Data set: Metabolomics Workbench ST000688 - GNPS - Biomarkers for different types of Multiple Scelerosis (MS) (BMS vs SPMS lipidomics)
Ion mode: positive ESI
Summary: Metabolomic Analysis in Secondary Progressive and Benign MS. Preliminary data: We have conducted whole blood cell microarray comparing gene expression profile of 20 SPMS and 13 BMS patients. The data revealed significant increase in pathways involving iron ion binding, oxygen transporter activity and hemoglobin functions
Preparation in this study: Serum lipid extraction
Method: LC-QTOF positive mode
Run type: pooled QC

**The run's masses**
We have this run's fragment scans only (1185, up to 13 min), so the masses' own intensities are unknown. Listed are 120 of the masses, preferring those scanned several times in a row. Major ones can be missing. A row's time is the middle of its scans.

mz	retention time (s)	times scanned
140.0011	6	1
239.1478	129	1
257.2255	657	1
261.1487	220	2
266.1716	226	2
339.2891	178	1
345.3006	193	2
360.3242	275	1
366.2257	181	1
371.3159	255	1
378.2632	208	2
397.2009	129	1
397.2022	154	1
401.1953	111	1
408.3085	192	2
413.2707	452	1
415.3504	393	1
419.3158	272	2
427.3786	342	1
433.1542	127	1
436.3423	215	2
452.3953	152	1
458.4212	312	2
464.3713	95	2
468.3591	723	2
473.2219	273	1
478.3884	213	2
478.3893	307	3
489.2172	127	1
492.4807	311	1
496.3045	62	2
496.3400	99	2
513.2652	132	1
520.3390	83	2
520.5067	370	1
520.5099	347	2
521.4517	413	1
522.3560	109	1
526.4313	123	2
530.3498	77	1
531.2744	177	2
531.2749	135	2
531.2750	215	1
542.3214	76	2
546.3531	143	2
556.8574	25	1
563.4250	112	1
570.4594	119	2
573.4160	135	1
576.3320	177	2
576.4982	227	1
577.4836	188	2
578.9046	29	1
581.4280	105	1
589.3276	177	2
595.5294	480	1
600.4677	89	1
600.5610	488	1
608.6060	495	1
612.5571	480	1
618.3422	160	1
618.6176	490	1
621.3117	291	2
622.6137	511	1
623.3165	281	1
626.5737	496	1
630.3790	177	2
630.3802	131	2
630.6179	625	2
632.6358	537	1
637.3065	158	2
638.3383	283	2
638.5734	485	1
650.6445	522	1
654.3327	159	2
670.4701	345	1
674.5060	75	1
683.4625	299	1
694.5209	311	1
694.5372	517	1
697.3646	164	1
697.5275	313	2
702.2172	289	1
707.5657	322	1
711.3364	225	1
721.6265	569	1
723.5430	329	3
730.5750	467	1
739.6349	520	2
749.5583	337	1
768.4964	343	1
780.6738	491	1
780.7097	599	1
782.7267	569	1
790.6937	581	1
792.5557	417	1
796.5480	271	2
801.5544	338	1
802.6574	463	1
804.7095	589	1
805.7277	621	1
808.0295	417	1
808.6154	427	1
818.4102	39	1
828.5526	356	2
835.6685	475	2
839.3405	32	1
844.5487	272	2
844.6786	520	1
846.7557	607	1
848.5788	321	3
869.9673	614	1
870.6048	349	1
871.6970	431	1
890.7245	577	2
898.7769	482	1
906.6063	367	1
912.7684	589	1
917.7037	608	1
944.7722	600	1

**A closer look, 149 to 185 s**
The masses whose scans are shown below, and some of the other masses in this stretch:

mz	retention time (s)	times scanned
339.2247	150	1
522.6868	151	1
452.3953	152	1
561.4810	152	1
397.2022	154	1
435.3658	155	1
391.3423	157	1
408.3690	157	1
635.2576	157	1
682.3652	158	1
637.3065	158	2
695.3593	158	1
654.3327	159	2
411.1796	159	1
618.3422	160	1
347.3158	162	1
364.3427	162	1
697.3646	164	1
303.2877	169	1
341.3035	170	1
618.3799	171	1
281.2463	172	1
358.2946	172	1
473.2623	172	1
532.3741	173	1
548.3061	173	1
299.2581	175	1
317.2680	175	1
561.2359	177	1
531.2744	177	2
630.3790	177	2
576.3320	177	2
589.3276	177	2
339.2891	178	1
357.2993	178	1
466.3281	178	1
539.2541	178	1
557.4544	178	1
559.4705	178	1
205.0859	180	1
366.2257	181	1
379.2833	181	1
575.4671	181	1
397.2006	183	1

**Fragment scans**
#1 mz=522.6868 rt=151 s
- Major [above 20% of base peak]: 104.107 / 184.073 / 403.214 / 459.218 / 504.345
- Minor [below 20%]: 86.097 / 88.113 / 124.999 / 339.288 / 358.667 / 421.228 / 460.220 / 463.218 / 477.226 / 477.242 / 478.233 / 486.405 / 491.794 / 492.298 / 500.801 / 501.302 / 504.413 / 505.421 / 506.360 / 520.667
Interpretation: Fragments with one fitting formula: 104.107 C5H14NO+, 88.113 C5H14N+. Possible markers: 104.107 (choline). No confident formula. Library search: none.

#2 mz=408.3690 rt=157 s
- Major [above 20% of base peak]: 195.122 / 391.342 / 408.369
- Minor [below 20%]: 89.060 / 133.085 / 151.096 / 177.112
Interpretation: Tentatively 2-[2-[2-(2-tetradecoxyethoxy)ethoxy]ethoxy]ethanol, CCCCCCCCCCCCCCOCCOCCOCCOCCO or a related isomer (C22H46O5, [M+NH4]+). Confidence 0.51.
Peak assignments:
  408.369 C22H50NO5+ (precursor)
  391.342 C22H47O5+ (loss of NH3)
  195.122 C8H19O5+
  151.096 C6H15O4+

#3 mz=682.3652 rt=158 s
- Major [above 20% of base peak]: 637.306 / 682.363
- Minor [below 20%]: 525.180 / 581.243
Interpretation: Precursor loses C2H7N to 637.306. Tentative formulas, best first: C31H56NO15+ 0.80. Assuming C31H56NO15+: peaks explained: 637.306 C29H49O15+, 581.243 C25H41O15+, 525.180 C21H33O15+. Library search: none.

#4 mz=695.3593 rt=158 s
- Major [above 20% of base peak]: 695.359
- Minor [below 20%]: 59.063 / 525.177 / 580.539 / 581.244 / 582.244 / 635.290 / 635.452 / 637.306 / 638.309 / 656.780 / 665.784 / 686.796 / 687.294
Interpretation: Ion formula probably C35H57N2O8P2+. This ion alone may not settle the call.

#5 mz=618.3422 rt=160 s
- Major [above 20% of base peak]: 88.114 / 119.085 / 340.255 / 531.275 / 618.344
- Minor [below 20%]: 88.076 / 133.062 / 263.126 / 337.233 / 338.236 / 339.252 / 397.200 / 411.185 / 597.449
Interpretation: Fragments with one fitting formula: 119.085 C9H11+, 88.076 C4H10NO+. No confident formula. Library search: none.

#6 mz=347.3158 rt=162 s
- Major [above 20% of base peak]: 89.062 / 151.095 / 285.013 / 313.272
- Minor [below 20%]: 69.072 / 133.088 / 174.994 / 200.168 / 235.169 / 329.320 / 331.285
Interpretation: C20H43O4+; most likely C20H42O4 as [M+H]+. No structure assigned.

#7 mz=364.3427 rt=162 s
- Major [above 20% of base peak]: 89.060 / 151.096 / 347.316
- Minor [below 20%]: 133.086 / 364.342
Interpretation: Comes out with scan 6, and the two masses fit one molecule, C20H42O4, as [M+H]+ there and [M+NH4]+ here. Likely 2-[2-(2-tetradecoxyethoxy)ethoxy]ethanol, CCCCCCCCCCCCCCOCCOCCOCCO or a close isomer (C20H42O4, [M+NH4]+). Confidence 0.72.
Peak assignments:
  364.342 C20H46NO4+ (precursor)
  347.316 C20H43O4+ (loss of NH3)
  151.096 C6H15O4+

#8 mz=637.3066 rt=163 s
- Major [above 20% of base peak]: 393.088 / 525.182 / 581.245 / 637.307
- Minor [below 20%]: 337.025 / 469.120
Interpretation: Ion formula probably C33H51O8P2+. This ion alone may not settle the call. Confidence 0.76.
Peak assignments:
  637.307 C33H51O8P2+ (precursor)
  581.245 C29H43O8P2+ (loss of C4H8)
  525.182 C25H35O8P2+
  469.120 C21H27O8P2+
  393.088 C15H23O8P2+

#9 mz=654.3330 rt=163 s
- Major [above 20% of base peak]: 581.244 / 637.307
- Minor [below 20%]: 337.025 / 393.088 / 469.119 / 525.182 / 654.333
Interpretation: [M+NH4]+ of C33H50O8P2; best candidate, uncertain: CC(C)(C)c1ccc(OP2(=O)OCC3(CO2)COP(=O)(Oc2ccc(C(C)(C)C)cc2C(C)(C)C)OC3)c(C(C)(C)C)c1. Confidence 0.63.
Peak assignments:
  654.333 C33H54NO8P2+ (precursor)
  637.307 C33H51O8P2+ (loss of NH3)
  581.244 C29H43O8P2+ (loss of C4H11N)
  525.182 C25H35O8P2+
  469.119 C21H27O8P2+
  393.088 C15H23O8P2+
Candidates for C33H50O8P2 [M+NH4]+, with the chance of each:
  CC(C)(C)c1ccc(OP2(=O)OCC3(CO2)COP(=O)(Oc2ccc(C(C)(C)C)cc2C(C)(C)C)OC3)c(C(C)(C)C)c1 0.63
  none of these 0.37

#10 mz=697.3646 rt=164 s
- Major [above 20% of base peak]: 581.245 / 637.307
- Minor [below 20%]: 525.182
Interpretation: Tentative formulas, best first: C32H57O16+ 0.86. If right, neutral C32H56O16, [M+H]+. Assuming C32H57O16+: peaks explained: 637.307 C29H49O15+, 581.245 C25H41O15+, 525.182 C21H33O15+. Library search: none.

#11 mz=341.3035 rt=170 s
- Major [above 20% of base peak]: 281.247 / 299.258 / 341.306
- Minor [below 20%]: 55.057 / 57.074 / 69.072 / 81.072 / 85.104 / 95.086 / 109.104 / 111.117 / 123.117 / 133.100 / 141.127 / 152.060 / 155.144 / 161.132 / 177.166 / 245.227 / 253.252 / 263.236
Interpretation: C21H41O3+; most likely C21H40O3 as [M+H]+. No structure assigned. Confidence 0.73.
Peak assignments:
  341.306 C21H41O3+ (precursor)
  299.258 C18H35O3+ (loss of C3H6)
  281.247 C18H33O2+ (loss of C3H8O)
  263.236 C18H31O+
  253.252 C17H33O+ (loss of C4H8O2)
  245.227 C18H29+
  161.132 C12H17+
  155.144 C10H19O+
  141.127 C9H17O+
  123.117 C9H15+
  111.117 C8H15+
  95.086 C7H11+

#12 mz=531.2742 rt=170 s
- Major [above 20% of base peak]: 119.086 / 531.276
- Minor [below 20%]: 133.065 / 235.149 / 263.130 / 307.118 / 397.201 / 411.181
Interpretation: Ion formula probably C33H39O6+. This ion alone may not settle the call. Confidence 0.72.
Peak assignments:
  531.276 C33H39O6+ (precursor)
  411.181 C24H27O6+
  397.201 C24H29O5+
  307.118 C16H19O6+
  235.149 C18H19+
  133.065 C9H9O+
  119.086 C9H11+

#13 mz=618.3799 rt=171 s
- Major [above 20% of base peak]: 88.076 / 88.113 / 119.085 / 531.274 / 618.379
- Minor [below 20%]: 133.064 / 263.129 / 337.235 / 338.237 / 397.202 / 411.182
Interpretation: Fragments with one fitting formula: 119.085 C9H11+, 88.113 C5H14N+, 88.076 C4H10NO+. No confident formula. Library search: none.

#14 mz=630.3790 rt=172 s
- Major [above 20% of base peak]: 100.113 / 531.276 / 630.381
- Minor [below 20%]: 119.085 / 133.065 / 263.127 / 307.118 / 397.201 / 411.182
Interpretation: Fragments with one fitting formula: 119.085 C9H11+, 100.113 C6H14N+. Tentative formulas, best first: C39H52NO6+ 0.48. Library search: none.

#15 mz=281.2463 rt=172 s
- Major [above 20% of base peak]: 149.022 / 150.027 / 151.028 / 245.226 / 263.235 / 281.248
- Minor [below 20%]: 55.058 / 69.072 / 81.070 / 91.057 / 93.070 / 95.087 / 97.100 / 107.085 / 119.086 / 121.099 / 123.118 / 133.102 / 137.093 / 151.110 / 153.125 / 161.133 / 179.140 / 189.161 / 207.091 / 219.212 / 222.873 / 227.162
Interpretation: Precursor loses H2O to 263.235, 2 H2O to 245.226. Fragments with one fitting formula: 93.070 C7H9+, 81.070 C6H9+. No confident formula. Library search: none.

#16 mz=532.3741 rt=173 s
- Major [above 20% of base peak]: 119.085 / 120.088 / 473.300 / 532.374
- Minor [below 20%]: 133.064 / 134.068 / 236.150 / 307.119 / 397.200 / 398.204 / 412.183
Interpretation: C26H56NNaO6P+; most likely C26H56NO6P as [M+Na]+. No structure assigned. Confidence 0.85. Likely class: Glycerophospholipids. This scan alone may not settle the call.
Peak assignments:
  532.374 C26H56NNaO6P+ (precursor)
  473.300 C23H47NaO6P+ (loss of C3H9N)
  133.064 C9H9O+
  119.085 C9H11+

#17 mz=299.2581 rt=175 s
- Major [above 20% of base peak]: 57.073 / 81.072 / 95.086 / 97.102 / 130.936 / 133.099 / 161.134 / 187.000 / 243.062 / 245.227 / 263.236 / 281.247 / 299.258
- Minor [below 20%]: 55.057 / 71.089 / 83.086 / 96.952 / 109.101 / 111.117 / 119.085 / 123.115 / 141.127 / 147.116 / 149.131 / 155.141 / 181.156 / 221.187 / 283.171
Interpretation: Ion formula probably C18H35O3+. This scan alone may not settle the call.

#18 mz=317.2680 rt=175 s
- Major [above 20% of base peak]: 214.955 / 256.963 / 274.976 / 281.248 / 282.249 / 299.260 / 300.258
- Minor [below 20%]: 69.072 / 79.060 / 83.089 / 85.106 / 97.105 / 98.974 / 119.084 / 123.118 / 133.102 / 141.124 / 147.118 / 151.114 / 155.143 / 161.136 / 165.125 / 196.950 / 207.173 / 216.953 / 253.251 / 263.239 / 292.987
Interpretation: Ion formula probably C18H37O4+. This scan alone may not settle the call. Some main peaks are unassigned, so the spectrum may be mixed.

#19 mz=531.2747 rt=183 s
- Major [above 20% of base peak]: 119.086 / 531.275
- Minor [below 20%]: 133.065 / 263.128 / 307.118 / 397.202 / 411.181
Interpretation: Ion formula probably C33H39O6+. This ion alone may not settle the call. Confidence 0.56.
Peak assignments:
  531.275 C33H39O6+ (precursor)
  411.181 C24H27O6+
  397.202 C24H29O5+
  307.118 C16H19O6+
  263.128 C15H19O4+
  133.065 C9H9O+
  119.086 C9H11+

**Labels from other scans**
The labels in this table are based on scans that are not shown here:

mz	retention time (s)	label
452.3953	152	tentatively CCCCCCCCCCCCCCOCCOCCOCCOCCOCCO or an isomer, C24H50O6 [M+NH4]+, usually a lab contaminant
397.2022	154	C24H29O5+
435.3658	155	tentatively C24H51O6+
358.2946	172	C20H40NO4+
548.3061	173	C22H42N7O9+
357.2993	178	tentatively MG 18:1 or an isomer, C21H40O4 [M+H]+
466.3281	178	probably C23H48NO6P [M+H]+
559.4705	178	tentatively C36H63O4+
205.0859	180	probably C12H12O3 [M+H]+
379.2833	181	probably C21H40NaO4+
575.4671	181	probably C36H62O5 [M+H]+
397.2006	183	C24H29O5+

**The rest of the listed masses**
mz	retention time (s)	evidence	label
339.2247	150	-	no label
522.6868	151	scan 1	no label
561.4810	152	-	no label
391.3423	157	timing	probably [M+H]+ of the molecule that gives 408.3690 (C22H46O5), usually a lab contaminant
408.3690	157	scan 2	tentatively 2-[2-[2-(2-tetradecoxyethoxy)ethoxy]ethoxy]ethanol or an isomer, C22H46O5 [M+NH4]+, usually a lab contaminant
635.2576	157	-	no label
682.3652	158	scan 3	no label
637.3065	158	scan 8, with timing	probably [M+H]+ of the molecule that gives 654.3327 (C33H50O8P2), usually a lab contaminant
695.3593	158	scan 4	tentatively C35H57N2O8P2+
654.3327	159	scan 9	tentatively CC(C)(C)c1ccc(OP2(=O)OCC3(CO2)COP(=O)(Oc2ccc(C(C)(C)C)cc2C(C)(C)C)OC3)c(C(C)(C)C)c1, C33H50O8P2 [M+NH4]+, usually a lab contaminant
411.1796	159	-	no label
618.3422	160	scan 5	no label
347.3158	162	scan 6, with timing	probably [M+H]+ of the molecule that gives 364.3427 (likely 2-[2-(2-tetradecoxyethoxy)ethoxy]ethanol or an isomer), usually a lab contaminant
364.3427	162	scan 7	likely 2-[2-(2-tetradecoxyethoxy)ethoxy]ethanol or an isomer, C20H42O4 [M+NH4]+, usually a lab contaminant
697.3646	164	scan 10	no label
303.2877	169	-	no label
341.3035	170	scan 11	probably C21H40O3 [M+H]+
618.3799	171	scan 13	no label
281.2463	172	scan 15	no label
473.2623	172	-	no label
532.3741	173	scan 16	probably C26H56NO6P [M+Na]+
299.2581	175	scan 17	tentatively C18H35O3+
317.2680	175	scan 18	tentatively C18H37O4+ (the spectrum may be mixed)
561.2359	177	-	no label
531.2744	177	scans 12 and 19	tentatively C33H39O6+
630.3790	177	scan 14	no label
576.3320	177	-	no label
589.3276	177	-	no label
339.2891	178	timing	probably [M+H-H2O]+ of the molecule that gives 357.2993 (tentatively MG 18:1 or an isomer)
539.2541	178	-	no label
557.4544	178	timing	probably [M+H-H2O]+ of the molecule that gives 575.4671 (C36H62O5)
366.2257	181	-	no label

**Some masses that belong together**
- At 157 s, 2 masses probably come from one molecule, tentatively 2-[2-[2-(2-tetradecoxyethoxy)ethoxy]ethoxy]ethanol or an isomer (C22H46O5), usually a lab contaminant: 408.3690 [M+NH4]+ and 391.3423 [M+H]+.
- At 159 s, 2 masses probably come from one molecule, tentatively CC(C)(C)c1ccc(OP2(=O)OCC3(CO2)COP(=O)(Oc2ccc(C(C)(C)C)cc2C(C)(C)C)OC3)c(C(C)(C)C)c1 (C33H50O8P2), usually a lab contaminant: 654.3327 [M+NH4]+ and 637.3065 [M+H]+.
- At 162 s, 2 masses probably come from one molecule, likely 2-[2-(2-tetradecoxyethoxy)ethoxy]ethanol or an isomer (C20H42O4), usually a lab contaminant: 364.3427 [M+NH4]+ and 347.3158 [M+H]+.
- At 178 s, 2 masses probably come from one molecule, tentatively MG 18:1 or an isomer (C21H40O4): 357.2993 [M+H]+ and 339.2891 [M+H-H2O]+.
- At 181 s, 2 masses probably come from one molecule, C36H62O5: 575.4671 [M+H]+ and 557.4544 [M+H-H2O]+.